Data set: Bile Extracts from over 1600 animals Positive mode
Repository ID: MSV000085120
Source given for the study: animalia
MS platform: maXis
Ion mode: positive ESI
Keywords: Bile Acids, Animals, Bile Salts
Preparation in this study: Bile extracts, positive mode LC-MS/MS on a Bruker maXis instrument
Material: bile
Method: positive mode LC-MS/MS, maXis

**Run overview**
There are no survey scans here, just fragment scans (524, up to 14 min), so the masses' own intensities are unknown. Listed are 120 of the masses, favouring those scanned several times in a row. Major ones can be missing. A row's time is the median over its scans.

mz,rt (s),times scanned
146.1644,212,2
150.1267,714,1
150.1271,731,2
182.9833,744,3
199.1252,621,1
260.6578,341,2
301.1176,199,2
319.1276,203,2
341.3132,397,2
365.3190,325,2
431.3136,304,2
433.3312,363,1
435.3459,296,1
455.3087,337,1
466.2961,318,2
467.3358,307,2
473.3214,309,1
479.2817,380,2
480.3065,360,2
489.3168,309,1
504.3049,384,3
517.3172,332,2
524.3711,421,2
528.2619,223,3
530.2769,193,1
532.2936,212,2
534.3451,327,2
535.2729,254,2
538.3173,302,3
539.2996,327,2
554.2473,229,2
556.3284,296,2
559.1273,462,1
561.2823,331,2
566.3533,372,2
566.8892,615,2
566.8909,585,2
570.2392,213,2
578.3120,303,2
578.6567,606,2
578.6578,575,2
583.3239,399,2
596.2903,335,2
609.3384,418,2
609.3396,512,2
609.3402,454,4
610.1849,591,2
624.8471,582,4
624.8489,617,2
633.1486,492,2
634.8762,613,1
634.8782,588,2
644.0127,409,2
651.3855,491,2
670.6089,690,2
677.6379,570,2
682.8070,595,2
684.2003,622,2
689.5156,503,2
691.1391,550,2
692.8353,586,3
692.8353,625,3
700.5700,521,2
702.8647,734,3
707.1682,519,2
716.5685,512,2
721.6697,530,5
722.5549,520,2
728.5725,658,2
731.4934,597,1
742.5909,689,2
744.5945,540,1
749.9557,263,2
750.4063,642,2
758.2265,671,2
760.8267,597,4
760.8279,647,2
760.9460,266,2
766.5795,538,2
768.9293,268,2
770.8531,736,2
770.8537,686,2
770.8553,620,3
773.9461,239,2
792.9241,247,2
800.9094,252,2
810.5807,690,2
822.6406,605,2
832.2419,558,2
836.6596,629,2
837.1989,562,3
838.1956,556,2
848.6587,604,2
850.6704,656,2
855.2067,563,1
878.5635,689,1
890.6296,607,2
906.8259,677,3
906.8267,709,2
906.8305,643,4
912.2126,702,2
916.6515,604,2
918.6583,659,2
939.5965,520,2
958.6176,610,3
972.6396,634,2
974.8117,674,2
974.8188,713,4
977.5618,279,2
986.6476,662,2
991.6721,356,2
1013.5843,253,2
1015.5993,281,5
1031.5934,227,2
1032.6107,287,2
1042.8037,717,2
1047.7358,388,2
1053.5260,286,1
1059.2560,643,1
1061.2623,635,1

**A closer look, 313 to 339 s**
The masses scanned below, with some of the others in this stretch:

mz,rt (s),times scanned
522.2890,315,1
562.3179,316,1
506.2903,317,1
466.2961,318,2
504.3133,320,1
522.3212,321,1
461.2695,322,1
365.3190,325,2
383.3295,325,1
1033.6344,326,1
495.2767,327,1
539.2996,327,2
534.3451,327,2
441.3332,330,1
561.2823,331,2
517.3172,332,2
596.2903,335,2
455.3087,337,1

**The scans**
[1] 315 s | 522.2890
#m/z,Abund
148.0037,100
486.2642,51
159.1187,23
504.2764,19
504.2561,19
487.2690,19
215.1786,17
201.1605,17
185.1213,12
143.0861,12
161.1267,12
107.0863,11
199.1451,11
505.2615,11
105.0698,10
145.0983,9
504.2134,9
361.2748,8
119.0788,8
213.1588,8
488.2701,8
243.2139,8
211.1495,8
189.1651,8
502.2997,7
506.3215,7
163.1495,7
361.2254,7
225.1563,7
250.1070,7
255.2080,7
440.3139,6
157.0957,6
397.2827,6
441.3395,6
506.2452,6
Tentatively Taurochenodeoxycholic acid, CC(CCC(=O)NCCS(=O)(=O)O)C1CCC2C3C(O)CC4CC(O)CCC4(C)C3CCC12C or a related isomer (C26H45NO6S, [M+Na]+). (p = 0.58). Likely class: Steroids and steroid derivatives.
Peak assignments: 105.0698 = C8H9+; 107.0863 = C8H11+; 143.0861 = C11H11+; 159.1187 = C9H19S+; 243.2139 = C15H31S+; 440.3139 = C26H43NNaO3+; 504.2764 = C26H43NNaO5S+; 505.2615 = C26H42NaO6S+

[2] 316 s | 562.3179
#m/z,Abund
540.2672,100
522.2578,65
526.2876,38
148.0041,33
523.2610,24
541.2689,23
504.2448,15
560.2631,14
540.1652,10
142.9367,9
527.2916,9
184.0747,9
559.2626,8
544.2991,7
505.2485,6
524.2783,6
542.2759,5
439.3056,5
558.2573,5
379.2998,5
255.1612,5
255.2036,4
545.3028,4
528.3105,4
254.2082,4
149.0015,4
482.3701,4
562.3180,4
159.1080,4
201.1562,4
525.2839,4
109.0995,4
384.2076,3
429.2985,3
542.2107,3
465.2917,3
Best ion formula, uncertain: C29H49NNaO6S+. This ion alone may not settle the call. Some main peaks are unassigned, so the spectrum may be mixed.

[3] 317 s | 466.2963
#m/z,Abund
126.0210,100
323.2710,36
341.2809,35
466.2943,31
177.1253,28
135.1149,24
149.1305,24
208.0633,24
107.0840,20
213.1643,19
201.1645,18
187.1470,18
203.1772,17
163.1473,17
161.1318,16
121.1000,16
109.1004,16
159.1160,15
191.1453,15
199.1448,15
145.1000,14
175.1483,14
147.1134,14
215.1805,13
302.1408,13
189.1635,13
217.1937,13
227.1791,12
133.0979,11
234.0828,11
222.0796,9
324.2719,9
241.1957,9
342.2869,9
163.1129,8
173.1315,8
C26H45NO5S, seen as [M+H-H2O]+. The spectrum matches Taurolithocholic acid, C(CC(C)C1CCC2C3CCC4CC(O)CCC4(C)C3CCC12C)C(=O)NCCS(=O)(=O)O (MSI level 2). Belongs to Lipids and lipid-like molecules > Steroids and steroid derivatives.
Peak assignments: 107.0840 = C8H11+; 109.1004 = C8H13+; 121.1000 = C9H13+; 126.0210 = C2H8NO3S+; 135.1149 = C10H15+; 145.1000 = C11H13+; 149.1305 = C11H17+; 159.1160 = C12H15+; 161.1318 = C12H17+; 163.1473 = C12H19+; 173.1315 = C13H17+; 175.1483 = C13H19+; 177.1253 = C12H17O+; 187.1470 = C14H19+; 189.1635 = C14H21+; 191.1453 = C10H23OS+; 203.1772 = C15H23+; 208.0633 = C7H14NO4S+ from *C(C)CCC(=O)NCCS(=O)(=O)O; 217.1937 = C16H25+; 222.0796 = C8H16NO4S+; 227.1791 = C17H23+; 302.1408 = C14H24NO4S+; 323.2710 = C24H35+; 341.2809 = C24H37O+; 466.2943 = C26H44NO4S+ (precursor)

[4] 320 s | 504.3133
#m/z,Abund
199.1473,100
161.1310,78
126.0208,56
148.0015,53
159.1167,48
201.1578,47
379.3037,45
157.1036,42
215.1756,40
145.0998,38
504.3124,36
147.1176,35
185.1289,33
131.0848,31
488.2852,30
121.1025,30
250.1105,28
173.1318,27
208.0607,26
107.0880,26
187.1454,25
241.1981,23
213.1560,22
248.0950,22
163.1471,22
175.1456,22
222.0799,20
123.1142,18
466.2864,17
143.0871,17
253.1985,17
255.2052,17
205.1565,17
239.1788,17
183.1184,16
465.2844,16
Best ion formula, uncertain: C29H46NO4S+. (p = 0.69).
Peak assignments: 121.1025 = C9H13+; 126.0208 = C2H8NO3S+; 131.0848 = C10H11+; 143.0871 = C8H15S+; 145.0998 = C11H13+; 147.1176 = C11H15+; 157.1036 = C9H17S+; 159.1167 = C12H15+; 161.1310 = C12H17+; 163.1471 = C12H19+; 173.1318 = C13H17+; 175.1456 = C13H19+; 183.1184 = C11H19S+; 187.1454 = C14H19+; 199.1473 = C15H19+; 205.1565 = C14H21O+; 222.0799 = C8H16NO4S+; 239.1788 = C18H23+; 241.1981 = C15H29S+; 248.0950 = C10H18NO4S+; 250.1105 = C10H20NO4S+; 253.1985 = C16H29S+; 379.3037 = C24H43OS+; 488.2852 = C28H42NO4S+; 504.3124 = C29H46NO4S+ (precursor)

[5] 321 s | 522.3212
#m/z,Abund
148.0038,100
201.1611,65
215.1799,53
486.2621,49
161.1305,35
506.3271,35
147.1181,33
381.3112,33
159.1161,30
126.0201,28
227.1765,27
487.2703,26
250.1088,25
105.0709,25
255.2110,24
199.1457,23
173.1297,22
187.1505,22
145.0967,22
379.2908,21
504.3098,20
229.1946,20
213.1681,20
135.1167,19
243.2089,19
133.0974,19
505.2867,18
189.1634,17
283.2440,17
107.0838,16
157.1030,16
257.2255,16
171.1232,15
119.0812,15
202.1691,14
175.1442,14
Ion C29H48NO5S+, likely [M+H-2H2O]+ of C29H51NO7S; structure open. (p = 0.73). Likely class: Steroids and steroid derivatives. This scan alone may not settle the call.
Peak assignments: 107.0838 = C8H11+; 126.0201 = C2H8NO3S+; 135.1167 = C10H15+; 157.1030 = C9H17S+; 159.1161 = C12H15+; 161.1305 = C12H17+; 173.1297 = C13H17+; 187.1505 = C11H23S+; 189.1634 = C14H21+; 199.1457 = C15H19+; 201.1611 = C15H21+; 213.1681 = C13H25S+; 227.1765 = C17H23+; 229.1946 = C17H25+; 243.2089 = C18H27+; 257.2255 = C19H29+; 381.3112 = C27H41O+; 504.3098 = C29H46NO4S+

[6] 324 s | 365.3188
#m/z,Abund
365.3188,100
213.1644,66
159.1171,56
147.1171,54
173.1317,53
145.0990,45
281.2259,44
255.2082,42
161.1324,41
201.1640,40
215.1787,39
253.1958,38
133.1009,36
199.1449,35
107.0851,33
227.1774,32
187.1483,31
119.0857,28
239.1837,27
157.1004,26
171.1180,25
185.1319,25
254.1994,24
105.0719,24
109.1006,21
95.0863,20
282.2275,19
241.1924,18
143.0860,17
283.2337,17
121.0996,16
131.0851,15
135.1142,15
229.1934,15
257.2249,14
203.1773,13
Best ion formula, uncertain: C27H41+. (p = 0.79).
Peak assignments: 95.0863 = C7H11+; 107.0851 = C8H11+; 109.1006 = C8H13+; 119.0857 = C9H11+; 121.0996 = C9H13+; 131.0851 = C10H11+; 133.1009 = C10H13+; 143.0860 = C11H11+; 145.0990 = C11H13+; 147.1171 = C11H15+; 157.1004 = C12H13+; 159.1171 = C12H15+; 161.1324 = C12H17+; 171.1180 = C13H15+; 173.1317 = C13H17+; 185.1319 = C14H17+; 187.1483 = C14H19+; 201.1640 = C15H21+; 203.1773 = C15H23+; 213.1644 = C16H21+; 215.1787 = C16H23+; 227.1774 = C17H23+; 229.1934 = C17H25+; 241.1924 = C18H25+; 253.1958 = C19H25+; 255.2082 = C19H27+; 257.2249 = C19H29+; 281.2259 = C21H29+; 365.3188 = C27H41+ (precursor)

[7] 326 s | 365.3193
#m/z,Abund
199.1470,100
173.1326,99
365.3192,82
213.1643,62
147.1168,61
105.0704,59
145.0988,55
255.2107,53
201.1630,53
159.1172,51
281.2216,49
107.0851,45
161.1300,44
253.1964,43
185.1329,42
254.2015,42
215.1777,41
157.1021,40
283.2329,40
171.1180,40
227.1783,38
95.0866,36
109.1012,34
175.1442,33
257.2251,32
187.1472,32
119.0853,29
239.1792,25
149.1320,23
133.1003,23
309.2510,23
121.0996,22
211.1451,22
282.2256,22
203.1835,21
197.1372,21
Best ion formula, uncertain: C27H41+. (p = 0.79).
Peak assignments: 95.0866 = C7H11+; 105.0704 = C8H9+; 107.0851 = C8H11+; 109.1012 = C8H13+; 119.0853 = C9H11+; 121.0996 = C9H13+; 133.1003 = C10H13+; 145.0988 = C11H13+; 147.1168 = C11H15+; 149.1320 = C11H17+; 157.1021 = C12H13+; 159.1172 = C12H15+; 161.1300 = C12H17+; 171.1180 = C13H15+; 173.1326 = C13H17+; 185.1329 = C14H17+; 187.1472 = C14H19+; 199.1470 = C15H19+; 201.1630 = C15H21+; 211.1451 = C16H19+; 213.1643 = C16H21+; 215.1777 = C16H23+; 227.1783 = C17H23+; 239.1792 = C18H23+; 253.1964 = C19H25+; 255.2107 = C19H27+; 257.2251 = C19H29+; 365.3192 = C27H41+ (precursor)

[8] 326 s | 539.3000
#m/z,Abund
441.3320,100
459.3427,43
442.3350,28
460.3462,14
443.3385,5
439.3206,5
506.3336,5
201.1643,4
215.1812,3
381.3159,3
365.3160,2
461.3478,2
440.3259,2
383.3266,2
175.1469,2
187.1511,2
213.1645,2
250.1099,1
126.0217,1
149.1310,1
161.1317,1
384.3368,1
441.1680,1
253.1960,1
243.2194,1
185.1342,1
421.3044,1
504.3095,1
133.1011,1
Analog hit: a known compound | CC(CCCC(C)(O)COS(=O)(=O)O)C1CCC2C3C(O)CC4CC(O)CCC4(C)C3CC(O)C12C | [M+Na]+ | delta -15.9949 | -O. Ion C27H48NaO7S+, neutral C27H48O7S. Likely change: one oxygen fewer (a deoxy form). Treat the relationship as a lead only.
Peak assignments: 383.3266 = C25H44NaO+; 421.3044 = C24H46NaO2S+; 441.3320 = C27H46NaO3+; 459.3427 = C27H48NaO4+

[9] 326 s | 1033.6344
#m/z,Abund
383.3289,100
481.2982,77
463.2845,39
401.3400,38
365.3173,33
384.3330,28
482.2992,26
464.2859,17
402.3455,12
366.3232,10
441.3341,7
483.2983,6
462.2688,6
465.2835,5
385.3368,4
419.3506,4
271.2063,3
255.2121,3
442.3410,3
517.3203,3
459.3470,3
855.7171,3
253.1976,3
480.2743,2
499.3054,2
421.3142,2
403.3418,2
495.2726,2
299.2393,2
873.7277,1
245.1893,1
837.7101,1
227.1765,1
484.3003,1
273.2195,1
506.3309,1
Best ion formula, uncertain: C54H97O14S2+. (p = 0.57).
Peak assignments: 365.3173 = C27H41+

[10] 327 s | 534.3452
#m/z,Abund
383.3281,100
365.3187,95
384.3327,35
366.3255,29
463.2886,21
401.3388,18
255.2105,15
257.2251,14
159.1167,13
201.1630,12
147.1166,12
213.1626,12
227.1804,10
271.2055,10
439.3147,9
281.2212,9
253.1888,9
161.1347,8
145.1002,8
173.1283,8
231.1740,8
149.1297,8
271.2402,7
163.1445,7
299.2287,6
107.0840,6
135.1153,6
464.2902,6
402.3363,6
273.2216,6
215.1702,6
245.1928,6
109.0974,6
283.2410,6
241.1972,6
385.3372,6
Comes out with scan 8, and together they fit one molecule, C27H48O7S, as [M+Na]+ there and [M+NH4]+ here. So this ion is probably C27H52NO7S+.
Peak assignments: 107.0840 = C8H11+; 135.1153 = C10H15+; 145.1002 = C11H13+; 147.1166 = C11H15+; 159.1167 = C12H15+; 161.1347 = C9H21S+; 201.1630 = C15H21+; 213.1626 = C16H21+; 241.1972 = C15H29S+; 245.1928 = C14H29OS+; 257.2251 = C19H29+; 271.2402 = C20H31+; 365.3187 = C24H45S+; 383.3281 = C24H47OS+; 401.3388 = C24H49O2S+; 463.2886 = C27H43O4S+

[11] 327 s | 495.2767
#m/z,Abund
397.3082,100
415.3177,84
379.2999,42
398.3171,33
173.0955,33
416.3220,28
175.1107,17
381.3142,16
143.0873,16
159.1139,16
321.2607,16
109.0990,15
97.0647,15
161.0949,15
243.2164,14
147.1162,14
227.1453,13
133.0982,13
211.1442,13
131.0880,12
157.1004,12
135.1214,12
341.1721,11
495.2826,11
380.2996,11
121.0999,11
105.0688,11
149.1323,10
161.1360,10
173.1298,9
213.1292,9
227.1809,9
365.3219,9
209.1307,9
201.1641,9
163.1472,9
Best ion formula, uncertain: C27H43O6S+. (p = 0.65).
Peak assignments: 97.0647 = C6H9O+; 105.0688 = C8H9+; 109.0990 = C8H13+; 121.0999 = C9H13+; 131.0880 = C7H15S+; 143.0873 = C8H15S+; 147.1162 = C11H15+; 149.1323 = C11H17+; 157.1004 = C12H13+; 161.0949 = C11H13O+; 161.1360 = C9H21S+; 163.1472 = C12H19+; 173.0955 = C12H13O+; 173.1298 = C13H17+; 175.1107 = C12H15O+; 209.1307 = C16H17+; 213.1292 = C12H21OS+; 227.1453 = C13H23OS+; 379.2999 = C24H43OS+; 397.3082 = C27H41O2+; 415.3177 = C27H43O3+

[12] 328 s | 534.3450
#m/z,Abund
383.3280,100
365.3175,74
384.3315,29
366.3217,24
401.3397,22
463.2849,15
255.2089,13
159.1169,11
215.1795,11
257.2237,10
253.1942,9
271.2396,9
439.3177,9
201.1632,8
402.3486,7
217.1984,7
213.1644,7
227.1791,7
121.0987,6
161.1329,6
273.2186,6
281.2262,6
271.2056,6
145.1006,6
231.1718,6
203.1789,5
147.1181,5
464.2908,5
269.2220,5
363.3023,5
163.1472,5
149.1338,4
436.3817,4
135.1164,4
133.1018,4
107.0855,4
Appears at about the same time as scan 8, and the two masses fit one molecule, C27H48O7S, as [M+Na]+ there and [M+NH4]+ here. The ion is then C27H52NO7S+.
Peak assignments: 107.0855 = C8H11+; 133.1018 = C10H13+; 135.1164 = C10H15+; 145.1006 = C11H13+; 149.1338 = C11H17+; 159.1169 = C12H15+; 161.1329 = C12H17+; 163.1472 = C12H19+; 201.1632 = C15H21+; 203.1789 = C15H23+; 217.1984 = C13H29S+; 227.1791 = C17H23+; 231.1718 = C16H23O+; 253.1942 = C19H25+; 255.2089 = C19H27+; 257.2237 = C19H29+; 271.2396 = C20H31+; 273.2186 = C19H29O+; 363.3023 = C24H43S+; 383.3280 = C24H47OS+; 401.3397 = C24H49O2S+; 436.3817 = C27H50NO3+; 439.3177 = C26H47O3S+; 463.2849 = C27H43O4S+

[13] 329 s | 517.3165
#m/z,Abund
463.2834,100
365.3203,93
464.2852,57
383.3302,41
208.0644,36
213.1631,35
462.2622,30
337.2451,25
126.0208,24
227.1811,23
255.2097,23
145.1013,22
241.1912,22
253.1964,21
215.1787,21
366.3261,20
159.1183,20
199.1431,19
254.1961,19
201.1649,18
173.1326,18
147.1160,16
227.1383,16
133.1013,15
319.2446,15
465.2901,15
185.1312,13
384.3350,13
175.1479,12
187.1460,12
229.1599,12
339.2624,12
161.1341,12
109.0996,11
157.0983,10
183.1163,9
Elutes with scan 8, and together they fit one molecule, C27H48O7S, as [M+Na]+ there and [M+H]+ here. That would make the ion C27H49O7S+.
Peak assignments: 109.0996 = C8H13+; 133.1013 = C10H13+; 145.1013 = C11H13+; 147.1160 = C11H15+; 159.1183 = C9H19S+; 161.1341 = C9H21S+; 173.1326 = C13H17+; 175.1479 = C13H19+; 183.1163 = C14H15+; 185.1312 = C14H17+; 187.1460 = C14H19+; 213.1631 = C16H21+; 215.1787 = C16H23+; 241.1912 = C18H25+; 255.2097 = C19H27+; 365.3203 = C24H45S+; 383.3302 = C24H47OS+; 463.2834 = C27H43O4S+
Structure candidates for C27H48O7S [M+H]+, most likely first: 0.13 CC(CCCC(C)C1CCC2C3C(O)CC4CC(O)CCC4(C)C3CC(O)C12C)COS(=O)(=O)O (in silico); 0.87 not listed

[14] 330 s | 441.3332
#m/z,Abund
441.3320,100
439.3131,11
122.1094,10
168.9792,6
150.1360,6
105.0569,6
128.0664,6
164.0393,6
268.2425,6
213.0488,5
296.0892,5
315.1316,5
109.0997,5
Best ion formula, uncertain: C29H45O3+. This scan alone may not settle the call.

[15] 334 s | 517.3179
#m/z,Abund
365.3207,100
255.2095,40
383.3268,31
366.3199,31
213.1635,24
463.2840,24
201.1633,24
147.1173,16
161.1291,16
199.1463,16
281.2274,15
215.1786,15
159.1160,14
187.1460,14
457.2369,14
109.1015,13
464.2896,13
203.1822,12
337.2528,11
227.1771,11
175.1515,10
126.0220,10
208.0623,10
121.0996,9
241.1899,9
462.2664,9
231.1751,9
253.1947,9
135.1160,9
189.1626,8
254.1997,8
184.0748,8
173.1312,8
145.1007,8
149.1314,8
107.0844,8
Comes out with scan 8, and together they fit one molecule, C27H48O7S, as [M+Na]+ there and [M+H]+ here. The ion is then C27H49O7S+.
Peak assignments: 107.0844 = C8H11+; 109.1015 = C8H13+; 121.0996 = C9H13+; 135.1160 = C10H15+; 145.1007 = C11H13+; 147.1173 = C11H15+; 149.1314 = C11H17+; 159.1160 = C12H15+; 173.1312 = C13H17+; 175.1515 = C10H23S+; 187.1460 = C14H19+; 189.1626 = C14H21+; 199.1463 = C15H19+; 201.1633 = C15H21+; 203.1822 = C12H27S+; 213.1635 = C16H21+; 215.1786 = C16H23+; 227.1771 = C17H23+; 255.2095 = C19H27+; 365.3207 = C24H45S+; 463.2840 = C27H43O4S+

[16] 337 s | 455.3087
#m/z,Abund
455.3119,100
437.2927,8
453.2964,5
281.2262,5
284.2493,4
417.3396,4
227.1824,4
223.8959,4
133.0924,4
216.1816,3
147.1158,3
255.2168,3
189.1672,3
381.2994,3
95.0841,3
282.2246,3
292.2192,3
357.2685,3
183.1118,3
Composition C27H44NaO4+; not identified further. This ion alone may not settle the call.

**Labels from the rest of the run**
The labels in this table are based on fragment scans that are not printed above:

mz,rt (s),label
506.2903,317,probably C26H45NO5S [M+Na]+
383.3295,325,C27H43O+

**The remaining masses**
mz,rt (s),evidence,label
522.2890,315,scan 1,"tentatively Taurochenodeoxycholic acid or an isomer, C26H45NO6S [M+Na]+"
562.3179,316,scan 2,tentatively C29H49NNaO6S+ (the spectrum may be mixed)
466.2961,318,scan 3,"putatively Taurolithocholic acid, C26H45NO5S [M+H-H2O]+"
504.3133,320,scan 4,tentatively C29H46NO4S+
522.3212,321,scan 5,probably C29H51NO7S [M+H-2H2O]+
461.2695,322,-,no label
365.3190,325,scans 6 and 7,tentatively C27H41+
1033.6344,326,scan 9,tentatively C54H97O14S2+
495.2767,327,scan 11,tentatively C27H43O6S+
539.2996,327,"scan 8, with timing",probably [M+Na]+ of the molecule that gives 517.3172 (C27H48O7S)
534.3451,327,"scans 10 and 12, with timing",probably [M+NH4]+ of the molecule that gives 517.3172 (C27H48O7S)
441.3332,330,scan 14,tentatively C29H45O3+
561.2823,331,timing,probably [M+2Na-H]+ of the molecule that gives 517.3172 (C27H48O7S)
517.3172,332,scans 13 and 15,probably C27H48O7S [M+H]+
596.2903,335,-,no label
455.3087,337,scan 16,probably C27H44NaO4+

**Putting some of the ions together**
- At 332 s, 4 masses probably come from one molecule, C27H48O7S: 517.3172 [M+H]+, 539.2996 [M+Na]+, 534.3451 [M+NH4]+ and 561.2823 [M+2Na-H]+.